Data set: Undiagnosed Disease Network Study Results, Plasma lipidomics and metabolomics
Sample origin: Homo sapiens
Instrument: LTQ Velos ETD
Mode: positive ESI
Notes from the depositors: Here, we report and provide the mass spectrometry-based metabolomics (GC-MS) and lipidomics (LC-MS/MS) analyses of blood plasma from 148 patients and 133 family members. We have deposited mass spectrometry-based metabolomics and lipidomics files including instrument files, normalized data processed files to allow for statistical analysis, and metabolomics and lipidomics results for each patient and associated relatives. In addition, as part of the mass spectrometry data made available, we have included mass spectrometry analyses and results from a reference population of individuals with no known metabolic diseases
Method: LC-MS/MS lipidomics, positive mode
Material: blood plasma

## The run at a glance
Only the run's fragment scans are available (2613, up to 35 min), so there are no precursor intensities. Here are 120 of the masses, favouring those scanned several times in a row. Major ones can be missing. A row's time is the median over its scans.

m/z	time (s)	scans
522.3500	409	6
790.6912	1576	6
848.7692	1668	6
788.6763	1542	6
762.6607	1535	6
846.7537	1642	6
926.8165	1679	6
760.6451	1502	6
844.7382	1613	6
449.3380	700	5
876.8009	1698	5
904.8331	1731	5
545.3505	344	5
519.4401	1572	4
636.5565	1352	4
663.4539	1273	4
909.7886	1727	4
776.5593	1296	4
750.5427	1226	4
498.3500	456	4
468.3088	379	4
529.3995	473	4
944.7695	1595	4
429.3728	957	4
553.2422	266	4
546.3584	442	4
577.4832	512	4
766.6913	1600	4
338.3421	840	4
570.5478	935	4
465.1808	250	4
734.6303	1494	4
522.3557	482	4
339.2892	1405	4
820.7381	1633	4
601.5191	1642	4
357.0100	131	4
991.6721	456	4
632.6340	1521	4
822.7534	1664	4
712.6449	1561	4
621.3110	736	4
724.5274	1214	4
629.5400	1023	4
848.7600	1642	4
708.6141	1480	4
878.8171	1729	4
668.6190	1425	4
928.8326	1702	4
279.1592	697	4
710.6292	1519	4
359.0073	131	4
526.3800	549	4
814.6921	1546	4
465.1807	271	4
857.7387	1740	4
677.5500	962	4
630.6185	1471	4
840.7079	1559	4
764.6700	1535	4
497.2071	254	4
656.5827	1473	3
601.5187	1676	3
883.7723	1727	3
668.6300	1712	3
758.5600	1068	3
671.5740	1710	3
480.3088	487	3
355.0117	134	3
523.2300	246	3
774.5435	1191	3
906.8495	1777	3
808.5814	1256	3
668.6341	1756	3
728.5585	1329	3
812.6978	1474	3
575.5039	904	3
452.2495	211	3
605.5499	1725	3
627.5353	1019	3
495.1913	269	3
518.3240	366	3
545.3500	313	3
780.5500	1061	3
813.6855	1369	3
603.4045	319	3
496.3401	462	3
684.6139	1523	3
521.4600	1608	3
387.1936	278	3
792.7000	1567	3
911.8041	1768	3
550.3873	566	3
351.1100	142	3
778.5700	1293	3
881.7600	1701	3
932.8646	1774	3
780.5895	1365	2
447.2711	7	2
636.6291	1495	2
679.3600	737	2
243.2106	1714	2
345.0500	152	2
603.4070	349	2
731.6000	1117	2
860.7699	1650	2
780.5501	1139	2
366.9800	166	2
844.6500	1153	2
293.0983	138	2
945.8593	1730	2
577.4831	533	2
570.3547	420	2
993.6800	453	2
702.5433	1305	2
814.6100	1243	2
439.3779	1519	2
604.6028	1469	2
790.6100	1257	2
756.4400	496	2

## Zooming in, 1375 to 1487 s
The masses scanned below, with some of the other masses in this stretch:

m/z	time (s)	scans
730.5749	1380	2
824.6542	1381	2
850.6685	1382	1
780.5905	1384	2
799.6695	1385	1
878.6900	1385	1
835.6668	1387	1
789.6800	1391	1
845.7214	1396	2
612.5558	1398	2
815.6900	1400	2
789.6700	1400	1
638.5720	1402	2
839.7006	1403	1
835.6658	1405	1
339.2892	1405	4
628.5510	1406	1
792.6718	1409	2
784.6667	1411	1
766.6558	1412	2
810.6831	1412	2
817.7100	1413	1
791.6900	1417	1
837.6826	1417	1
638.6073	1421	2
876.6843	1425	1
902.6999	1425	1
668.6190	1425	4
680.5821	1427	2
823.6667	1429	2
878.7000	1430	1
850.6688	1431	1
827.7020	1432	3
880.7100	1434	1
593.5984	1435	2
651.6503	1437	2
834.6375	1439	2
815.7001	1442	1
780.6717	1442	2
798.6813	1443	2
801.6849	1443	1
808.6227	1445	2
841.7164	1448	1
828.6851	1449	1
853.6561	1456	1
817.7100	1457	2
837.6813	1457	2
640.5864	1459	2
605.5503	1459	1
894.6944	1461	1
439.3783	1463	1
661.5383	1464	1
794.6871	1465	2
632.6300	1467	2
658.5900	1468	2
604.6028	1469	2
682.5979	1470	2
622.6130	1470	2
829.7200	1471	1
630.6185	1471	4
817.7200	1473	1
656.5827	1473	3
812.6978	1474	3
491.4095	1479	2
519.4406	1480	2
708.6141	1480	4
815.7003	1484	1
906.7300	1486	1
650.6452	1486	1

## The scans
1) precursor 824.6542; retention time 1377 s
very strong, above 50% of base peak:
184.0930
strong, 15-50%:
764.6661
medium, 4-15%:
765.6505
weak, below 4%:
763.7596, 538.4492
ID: Best ion formula, uncertain: C48H91NO7P+. This scan alone may not settle the call.

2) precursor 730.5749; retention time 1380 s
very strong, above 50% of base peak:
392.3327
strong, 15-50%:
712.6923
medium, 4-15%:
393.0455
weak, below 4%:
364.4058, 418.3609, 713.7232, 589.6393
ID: Ion C41H81NO7P+, likely [M+H]+ of C41H80NO7P; structure open. This scan alone may not settle the call.
Fragment ions: m/z 392.3327 C28H42N+

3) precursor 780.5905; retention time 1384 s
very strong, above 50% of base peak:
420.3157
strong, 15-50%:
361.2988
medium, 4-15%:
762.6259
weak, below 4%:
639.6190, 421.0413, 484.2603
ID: Best ion formula, uncertain: C45H83NO7P+. This scan alone may not settle the call.
Fragment ions: m/z 361.2988 C23H39NO2+•

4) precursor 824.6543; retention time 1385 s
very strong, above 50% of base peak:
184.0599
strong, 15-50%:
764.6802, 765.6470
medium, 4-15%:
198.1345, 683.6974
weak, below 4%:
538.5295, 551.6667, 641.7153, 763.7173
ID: A weak lead: PC O-40:4, C48H90NO7P, [M+H]+. This scan alone may not settle the call.
Fragment ions: m/z 184.0599 C8H10NO4+

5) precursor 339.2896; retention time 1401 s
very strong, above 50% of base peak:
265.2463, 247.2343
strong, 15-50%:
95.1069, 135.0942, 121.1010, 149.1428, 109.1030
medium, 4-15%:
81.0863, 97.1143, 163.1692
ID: Best ion formula, uncertain: C21H39O3+.

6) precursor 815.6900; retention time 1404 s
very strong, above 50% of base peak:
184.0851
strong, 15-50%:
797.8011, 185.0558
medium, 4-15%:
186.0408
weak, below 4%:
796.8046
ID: A weak lead: SM 42:2;O2, C47H93N2O6P, [M+H]+. The selected precursor is its M+2 isotope peak.

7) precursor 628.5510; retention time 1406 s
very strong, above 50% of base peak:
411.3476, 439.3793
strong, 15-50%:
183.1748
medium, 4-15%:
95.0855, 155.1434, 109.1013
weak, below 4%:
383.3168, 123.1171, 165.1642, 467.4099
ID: Level 3: TG 34:0 | C37H70O6 | [M+NH4]+.
Fragment ions: m/z 439.3793 C27H51O4+ | m/z 411.3476 C25H47O4+ | m/z 183.1748 C12H23O+ | m/z 155.1434 C10H19O+ | m/z 109.1013 C8H13+ | m/z 95.0855 C7H11+

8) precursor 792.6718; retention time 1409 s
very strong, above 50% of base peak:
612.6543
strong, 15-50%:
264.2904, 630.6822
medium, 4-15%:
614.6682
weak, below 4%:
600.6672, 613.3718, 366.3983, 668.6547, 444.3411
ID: Likely the lipid HexCer 42:2;O2 (C48H91NO8, [M+H-H2O]+). This scan alone may not settle the call.

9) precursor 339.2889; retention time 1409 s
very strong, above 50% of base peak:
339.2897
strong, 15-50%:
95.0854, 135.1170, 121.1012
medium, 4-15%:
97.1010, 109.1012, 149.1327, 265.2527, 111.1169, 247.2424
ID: Ion C21H39O3+, likely [M+H-H2O]+ of C21H40O4; structure open.
Fragment ions: m/z 339.2897 C21H39O3+ precursor | m/z 265.2527 C18H33O+ (loss of C3H6O2) | m/z 247.2424 C18H31+ (loss of C3H8O3) | m/z 149.1327 C11H17+ | m/z 135.1170 C10H15+ | m/z 121.1012 C9H13+ | m/z 111.1169 C8H15+ | m/z 109.1012 C8H13+ | m/z 97.1010 C7H13+ | m/z 95.0854 C7H11+

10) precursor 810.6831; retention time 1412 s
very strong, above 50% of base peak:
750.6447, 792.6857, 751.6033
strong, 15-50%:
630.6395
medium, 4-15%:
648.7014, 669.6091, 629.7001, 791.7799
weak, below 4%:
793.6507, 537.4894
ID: Best ion formula, uncertain: C48H92NO8+. This scan alone may not settle the call.

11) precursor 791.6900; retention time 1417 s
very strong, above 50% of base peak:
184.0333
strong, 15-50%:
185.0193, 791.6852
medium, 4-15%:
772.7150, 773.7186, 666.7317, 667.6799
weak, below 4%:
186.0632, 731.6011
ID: Best ion formula, uncertain: C45H94N2O6P+. The selected precursor is its M+2 isotope peak.

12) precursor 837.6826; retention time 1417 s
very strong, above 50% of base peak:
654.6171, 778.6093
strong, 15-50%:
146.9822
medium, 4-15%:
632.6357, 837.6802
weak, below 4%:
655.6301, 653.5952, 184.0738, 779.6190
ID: Likely the lipid SM 42:1;O2 (C47H95N2O6P, [M+Na]+).
Fragment ions: m/z 837.6802 C47H95N2NaO6P+ precursor | m/z 778.6093 C44H86NNaO6P+ (loss of C3H9N) | m/z 146.9822 C2H5NaO4P+

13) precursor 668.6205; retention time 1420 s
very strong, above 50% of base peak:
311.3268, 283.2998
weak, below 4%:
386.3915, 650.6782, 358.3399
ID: Composition C41H82NO5+; not identified further. This scan alone may not settle the call.

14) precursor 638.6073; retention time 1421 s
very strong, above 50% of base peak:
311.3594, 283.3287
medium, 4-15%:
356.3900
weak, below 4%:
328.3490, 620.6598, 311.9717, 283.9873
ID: Best ion formula, uncertain: C40H80NO4+. Some main peaks are unassigned, so the spectrum may be mixed.

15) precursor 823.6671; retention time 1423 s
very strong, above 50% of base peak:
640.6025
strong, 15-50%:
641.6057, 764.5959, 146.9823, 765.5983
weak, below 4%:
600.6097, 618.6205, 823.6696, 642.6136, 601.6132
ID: Ion C46H93N2NaO6P+, likely [M+Na]+ of C46H93N2O6P; structure open. Class: Sphingolipids.
Fragment ions: m/z 823.6696 C46H93N2NaO6P+ precursor | m/z 764.5959 C43H84NNaO6P+ (loss of C3H9N) | m/z 146.9823 C2H5NaO4P+

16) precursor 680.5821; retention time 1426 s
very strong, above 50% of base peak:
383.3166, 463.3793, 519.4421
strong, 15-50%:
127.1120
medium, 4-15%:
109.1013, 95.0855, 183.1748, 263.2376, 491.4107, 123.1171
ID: triacylglycerol; TG 38:2; C41H74O6; [M+NH4]+.
Fragment ions: m/z 519.4421 C33H59O4+ | m/z 491.4107 C31H55O4+ | m/z 463.3793 C29H51O4+ | m/z 383.3166 C23H43O4+ | m/z 263.2376 C18H31O+ | m/z 183.1748 C12H23O+ | m/z 127.1120 C8H15O+ | m/z 123.1171 C9H15+ | m/z 109.1013 C8H13+ | m/z 95.0855 C7H11+

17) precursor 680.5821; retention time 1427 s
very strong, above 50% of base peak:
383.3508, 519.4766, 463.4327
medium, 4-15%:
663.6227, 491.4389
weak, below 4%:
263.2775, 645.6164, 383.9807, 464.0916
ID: Best ion formula, uncertain: C41H78NO6+.
Fragment ions: m/z 519.4766 C34H63O3+ | m/z 383.3508 C24H47O3+

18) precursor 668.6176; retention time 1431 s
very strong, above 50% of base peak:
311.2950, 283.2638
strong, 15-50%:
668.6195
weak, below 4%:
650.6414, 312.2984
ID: Best ion formula, uncertain: C41H82NO5+.
Fragment ions: m/z 668.6195 C41H82NO5+ precursor | m/z 311.2950 C20H39O2+ | m/z 283.2638 C18H35O2+

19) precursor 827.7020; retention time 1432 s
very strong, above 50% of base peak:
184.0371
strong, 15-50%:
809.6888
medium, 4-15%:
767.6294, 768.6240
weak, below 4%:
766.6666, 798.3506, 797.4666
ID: A weak lead: SM 43:2;O2, C48H95N2O6P, [M+H]+.
Fragment ions: m/z 809.6888 C48H94N2O5P+ (loss of H2O) | m/z 768.6240 C45H87NO6P+ (loss of C3H9N) | m/z 767.6294 C46H88O6P+ (loss of C2H8N2) | m/z 184.0371 C4H11NO5P+

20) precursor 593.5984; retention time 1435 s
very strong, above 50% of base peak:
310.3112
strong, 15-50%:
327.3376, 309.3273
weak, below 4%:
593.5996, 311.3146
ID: [M+H]+ of C38H76N2O2; probably CCCCCCCCCCCCCCCCCC(=O)NCCNC(=O)CCCCCCCCCCCCCCCCC or a near isomer. Class: Fatty Acyls.
Fragment ions: m/z 593.5996 C38H77N2O2+ precursor | m/z 327.3376 C20H43N2O+ | m/z 310.3112 C20H40NO+ | m/z 309.3273 C20H41N2+

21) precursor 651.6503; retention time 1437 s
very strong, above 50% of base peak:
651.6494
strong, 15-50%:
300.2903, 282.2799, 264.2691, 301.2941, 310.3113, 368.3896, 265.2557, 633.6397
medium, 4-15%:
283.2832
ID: Reads as inorganic or metal-containing ion. This scan alone may not settle the call.

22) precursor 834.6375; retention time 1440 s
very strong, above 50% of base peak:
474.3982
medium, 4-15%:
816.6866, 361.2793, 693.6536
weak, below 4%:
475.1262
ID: Composition C49H89NO7P+; not identified further. Class: Glycerophospholipids. This scan alone may not settle the call.
Fragment ions: m/z 693.6536 C48H85O2+

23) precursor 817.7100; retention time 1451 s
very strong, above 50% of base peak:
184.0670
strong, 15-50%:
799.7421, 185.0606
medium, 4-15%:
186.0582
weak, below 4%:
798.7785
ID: Best ion formula, uncertain: C47H98N2O6P+. This scan alone may not settle the call. Some main peaks are unassigned, so the spectrum may be mixed.

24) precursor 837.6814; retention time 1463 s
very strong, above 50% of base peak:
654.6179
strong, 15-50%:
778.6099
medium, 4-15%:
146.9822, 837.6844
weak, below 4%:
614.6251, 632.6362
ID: Likely the lipid SM 42:1;O2 (C47H95N2O6P, [M+Na]+).
Fragment ions: m/z 837.6844 C47H95N2NaO6P+ precursor | m/z 778.6099 C44H86NNaO6P+ (loss of C3H9N) | m/z 146.9822 C2H5NaO4P+

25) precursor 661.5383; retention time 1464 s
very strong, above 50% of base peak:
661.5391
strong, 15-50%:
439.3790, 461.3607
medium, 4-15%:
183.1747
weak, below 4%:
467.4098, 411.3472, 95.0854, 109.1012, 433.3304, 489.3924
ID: Best ion formula, uncertain: C39H74NaO6+.
Fragment ions: m/z 661.5391 C39H74NaO6+ precursor | m/z 489.3924 C29H54NaO4+ | m/z 461.3607 C27H50NaO4+ | m/z 439.3790 C27H51O4+ | m/z 433.3304 C25H46NaO4+ | m/z 183.1747 C12H23O+ | m/z 109.1012 C8H13+ | m/z 95.0854 C7H11+

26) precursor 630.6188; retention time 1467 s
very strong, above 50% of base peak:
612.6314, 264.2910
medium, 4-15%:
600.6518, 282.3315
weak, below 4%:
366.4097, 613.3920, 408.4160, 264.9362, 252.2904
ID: Composition C42H80NO2+; not identified further. This scan alone may not settle the call. Some main peaks are unassigned, so the spectrum may be mixed.

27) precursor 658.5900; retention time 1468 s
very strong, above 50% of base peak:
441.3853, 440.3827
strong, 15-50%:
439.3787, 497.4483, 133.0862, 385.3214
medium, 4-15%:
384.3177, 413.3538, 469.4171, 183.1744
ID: Best ion formula, uncertain: C39H78NO6+. The selected precursor is its M+2 isotope peak.

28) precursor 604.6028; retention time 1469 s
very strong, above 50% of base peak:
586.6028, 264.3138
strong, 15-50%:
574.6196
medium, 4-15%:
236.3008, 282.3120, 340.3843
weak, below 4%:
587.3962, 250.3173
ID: Best ion formula, uncertain: C40H78NO2+. This scan alone may not settle the call. Some main peaks are unassigned, so the spectrum may be mixed.

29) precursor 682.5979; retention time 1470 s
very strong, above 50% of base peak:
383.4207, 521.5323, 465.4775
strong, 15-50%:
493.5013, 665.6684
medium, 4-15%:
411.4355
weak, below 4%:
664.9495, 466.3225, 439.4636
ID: Composition C41H80NO6+; not identified further. This scan alone may not settle the call.

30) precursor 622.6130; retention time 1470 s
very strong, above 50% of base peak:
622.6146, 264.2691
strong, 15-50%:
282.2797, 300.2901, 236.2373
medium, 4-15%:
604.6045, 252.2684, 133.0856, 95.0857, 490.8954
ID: Fragments are those of a ceramide. Mass fits Cer 40:1;O2, C40H79NO3, as [M+H]+.
Fragment ions: m/z 622.6146 C40H80NO3+ precursor | m/z 604.6045 C40H78NO2+ (loss of H2O) | m/z 300.2901 C18H38NO2+ | m/z 282.2797 C18H36NO+ | m/z 264.2691 C18H34N+ | m/z 252.2684 C17H34N+ | m/z 236.2373 C16H30N+ | m/z 95.0857 C7H11+

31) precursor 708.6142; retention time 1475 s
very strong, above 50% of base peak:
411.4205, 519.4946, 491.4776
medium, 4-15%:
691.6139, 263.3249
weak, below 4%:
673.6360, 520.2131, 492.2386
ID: Composition C43H82NO6+; not identified further. This scan alone may not settle the call.

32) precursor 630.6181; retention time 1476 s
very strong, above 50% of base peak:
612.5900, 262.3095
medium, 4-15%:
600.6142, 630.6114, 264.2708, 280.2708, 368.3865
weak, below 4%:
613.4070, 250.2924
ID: Best ion formula, uncertain: C42H80NO2+. This scan alone may not settle the call.

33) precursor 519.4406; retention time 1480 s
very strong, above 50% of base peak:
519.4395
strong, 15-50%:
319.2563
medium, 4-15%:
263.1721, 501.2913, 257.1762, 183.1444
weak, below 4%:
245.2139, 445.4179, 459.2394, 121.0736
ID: Composition C33H59O4+; not identified further. This scan alone may not settle the call.

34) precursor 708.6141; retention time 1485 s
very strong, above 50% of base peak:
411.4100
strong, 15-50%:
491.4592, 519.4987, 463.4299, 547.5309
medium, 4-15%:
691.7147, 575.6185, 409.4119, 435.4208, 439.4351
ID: Composition C43H82NO6+; not identified further. This scan alone may not settle the call.

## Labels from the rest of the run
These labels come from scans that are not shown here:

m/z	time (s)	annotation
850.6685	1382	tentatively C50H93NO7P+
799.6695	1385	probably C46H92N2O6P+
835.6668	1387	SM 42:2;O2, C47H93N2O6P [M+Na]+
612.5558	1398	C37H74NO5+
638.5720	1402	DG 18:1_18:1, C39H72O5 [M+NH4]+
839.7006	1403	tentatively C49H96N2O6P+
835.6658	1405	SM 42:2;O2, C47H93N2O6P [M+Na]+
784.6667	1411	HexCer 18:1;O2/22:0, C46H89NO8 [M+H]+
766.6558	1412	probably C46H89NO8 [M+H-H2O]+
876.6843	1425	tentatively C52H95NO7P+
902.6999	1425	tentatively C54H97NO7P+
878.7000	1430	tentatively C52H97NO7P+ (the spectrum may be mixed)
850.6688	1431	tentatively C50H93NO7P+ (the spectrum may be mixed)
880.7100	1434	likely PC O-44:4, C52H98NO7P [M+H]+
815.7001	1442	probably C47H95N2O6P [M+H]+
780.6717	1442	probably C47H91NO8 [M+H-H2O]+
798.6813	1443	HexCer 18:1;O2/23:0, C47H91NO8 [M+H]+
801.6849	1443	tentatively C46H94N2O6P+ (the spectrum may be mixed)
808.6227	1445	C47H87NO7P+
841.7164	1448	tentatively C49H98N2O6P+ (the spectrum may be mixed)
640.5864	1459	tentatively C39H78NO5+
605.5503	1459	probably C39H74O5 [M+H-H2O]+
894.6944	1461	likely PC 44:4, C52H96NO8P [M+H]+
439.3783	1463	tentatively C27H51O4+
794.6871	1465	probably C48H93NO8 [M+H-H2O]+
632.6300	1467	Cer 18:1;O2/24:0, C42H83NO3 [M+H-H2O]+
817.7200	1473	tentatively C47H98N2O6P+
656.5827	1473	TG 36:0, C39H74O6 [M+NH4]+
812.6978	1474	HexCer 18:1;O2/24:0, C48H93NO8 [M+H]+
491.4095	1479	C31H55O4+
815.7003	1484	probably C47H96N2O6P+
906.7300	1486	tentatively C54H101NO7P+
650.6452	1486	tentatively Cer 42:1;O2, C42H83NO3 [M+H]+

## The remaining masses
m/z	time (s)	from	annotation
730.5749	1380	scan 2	probably C41H80NO7P [M+H]+
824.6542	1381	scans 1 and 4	tentatively PC O-40:4, C48H90NO7P [M+H]+
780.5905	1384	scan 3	tentatively C45H83NO7P+
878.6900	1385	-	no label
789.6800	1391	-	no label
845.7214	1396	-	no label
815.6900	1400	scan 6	perhaps an isotope peak of C47H94N2O6P+
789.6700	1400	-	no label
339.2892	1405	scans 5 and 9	probably C21H40O4 [M+H-H2O]+
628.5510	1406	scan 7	TG 34:0, C37H70O6 [M+NH4]+
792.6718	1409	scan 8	likely HexCer 42:2;O2, C48H91NO8 [M+H-H2O]+
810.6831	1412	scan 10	tentatively C48H92NO8+
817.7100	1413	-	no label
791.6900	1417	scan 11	perhaps an isotope peak of C45H94N2O6P+
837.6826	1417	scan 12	likely SM 42:1;O2, C47H95N2O6P [M+Na]+
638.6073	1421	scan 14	tentatively C40H80NO4+ (the spectrum may be mixed)
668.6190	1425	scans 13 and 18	probably C41H82NO5+
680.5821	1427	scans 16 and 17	TG 38:2, C41H74O6 [M+NH4]+
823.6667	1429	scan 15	probably C46H93N2O6P [M+Na]+
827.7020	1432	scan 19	tentatively SM 43:2;O2, C48H95N2O6P [M+H]+
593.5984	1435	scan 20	likely CCCCCCCCCCCCCCCCCC(=O)NCCNC(=O)CCCCCCCCCCCCCCCCC or an isomer, C38H76N2O2 [M+H]+, usually a lab contaminant
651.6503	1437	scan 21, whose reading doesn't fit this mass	no label
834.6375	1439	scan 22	probably C49H89NO7P+
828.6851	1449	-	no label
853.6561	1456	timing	probably [M+K]+ of the molecule that gives 837.6813 (likely SM 42:1;O2)
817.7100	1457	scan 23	tentatively C47H98N2O6P+ (the spectrum may be mixed)
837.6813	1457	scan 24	likely SM 42:1;O2, C47H95N2O6P [M+Na]+
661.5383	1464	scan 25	tentatively C39H74NaO6+
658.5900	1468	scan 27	perhaps an isotope peak of C39H78NO6+
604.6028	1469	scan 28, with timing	probably [M+H-H2O]+ of the molecule that gives 622.6130 (Cer 40:1;O2)
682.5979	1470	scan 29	probably C41H80NO6+
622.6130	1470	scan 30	Cer 40:1;O2, C40H79NO3 [M+H]+
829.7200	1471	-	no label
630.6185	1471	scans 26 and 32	probably C42H80NO2+ (the spectrum may be mixed)
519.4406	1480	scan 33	probably C33H59O4+
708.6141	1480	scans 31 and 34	probably C43H82NO6+

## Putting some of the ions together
- At 1457 s, 2 masses probably come from one molecule, likely SM 42:1;O2 (C47H95N2O6P): 837.6813 [M+Na]+ and 853.6561 [M+K]+.
- At 1470 s, 2 masses probably come from one molecule, Cer 40:1;O2 (C40H79NO3): 622.6130 [M+H]+ and 604.6028 [M+H-H2O]+.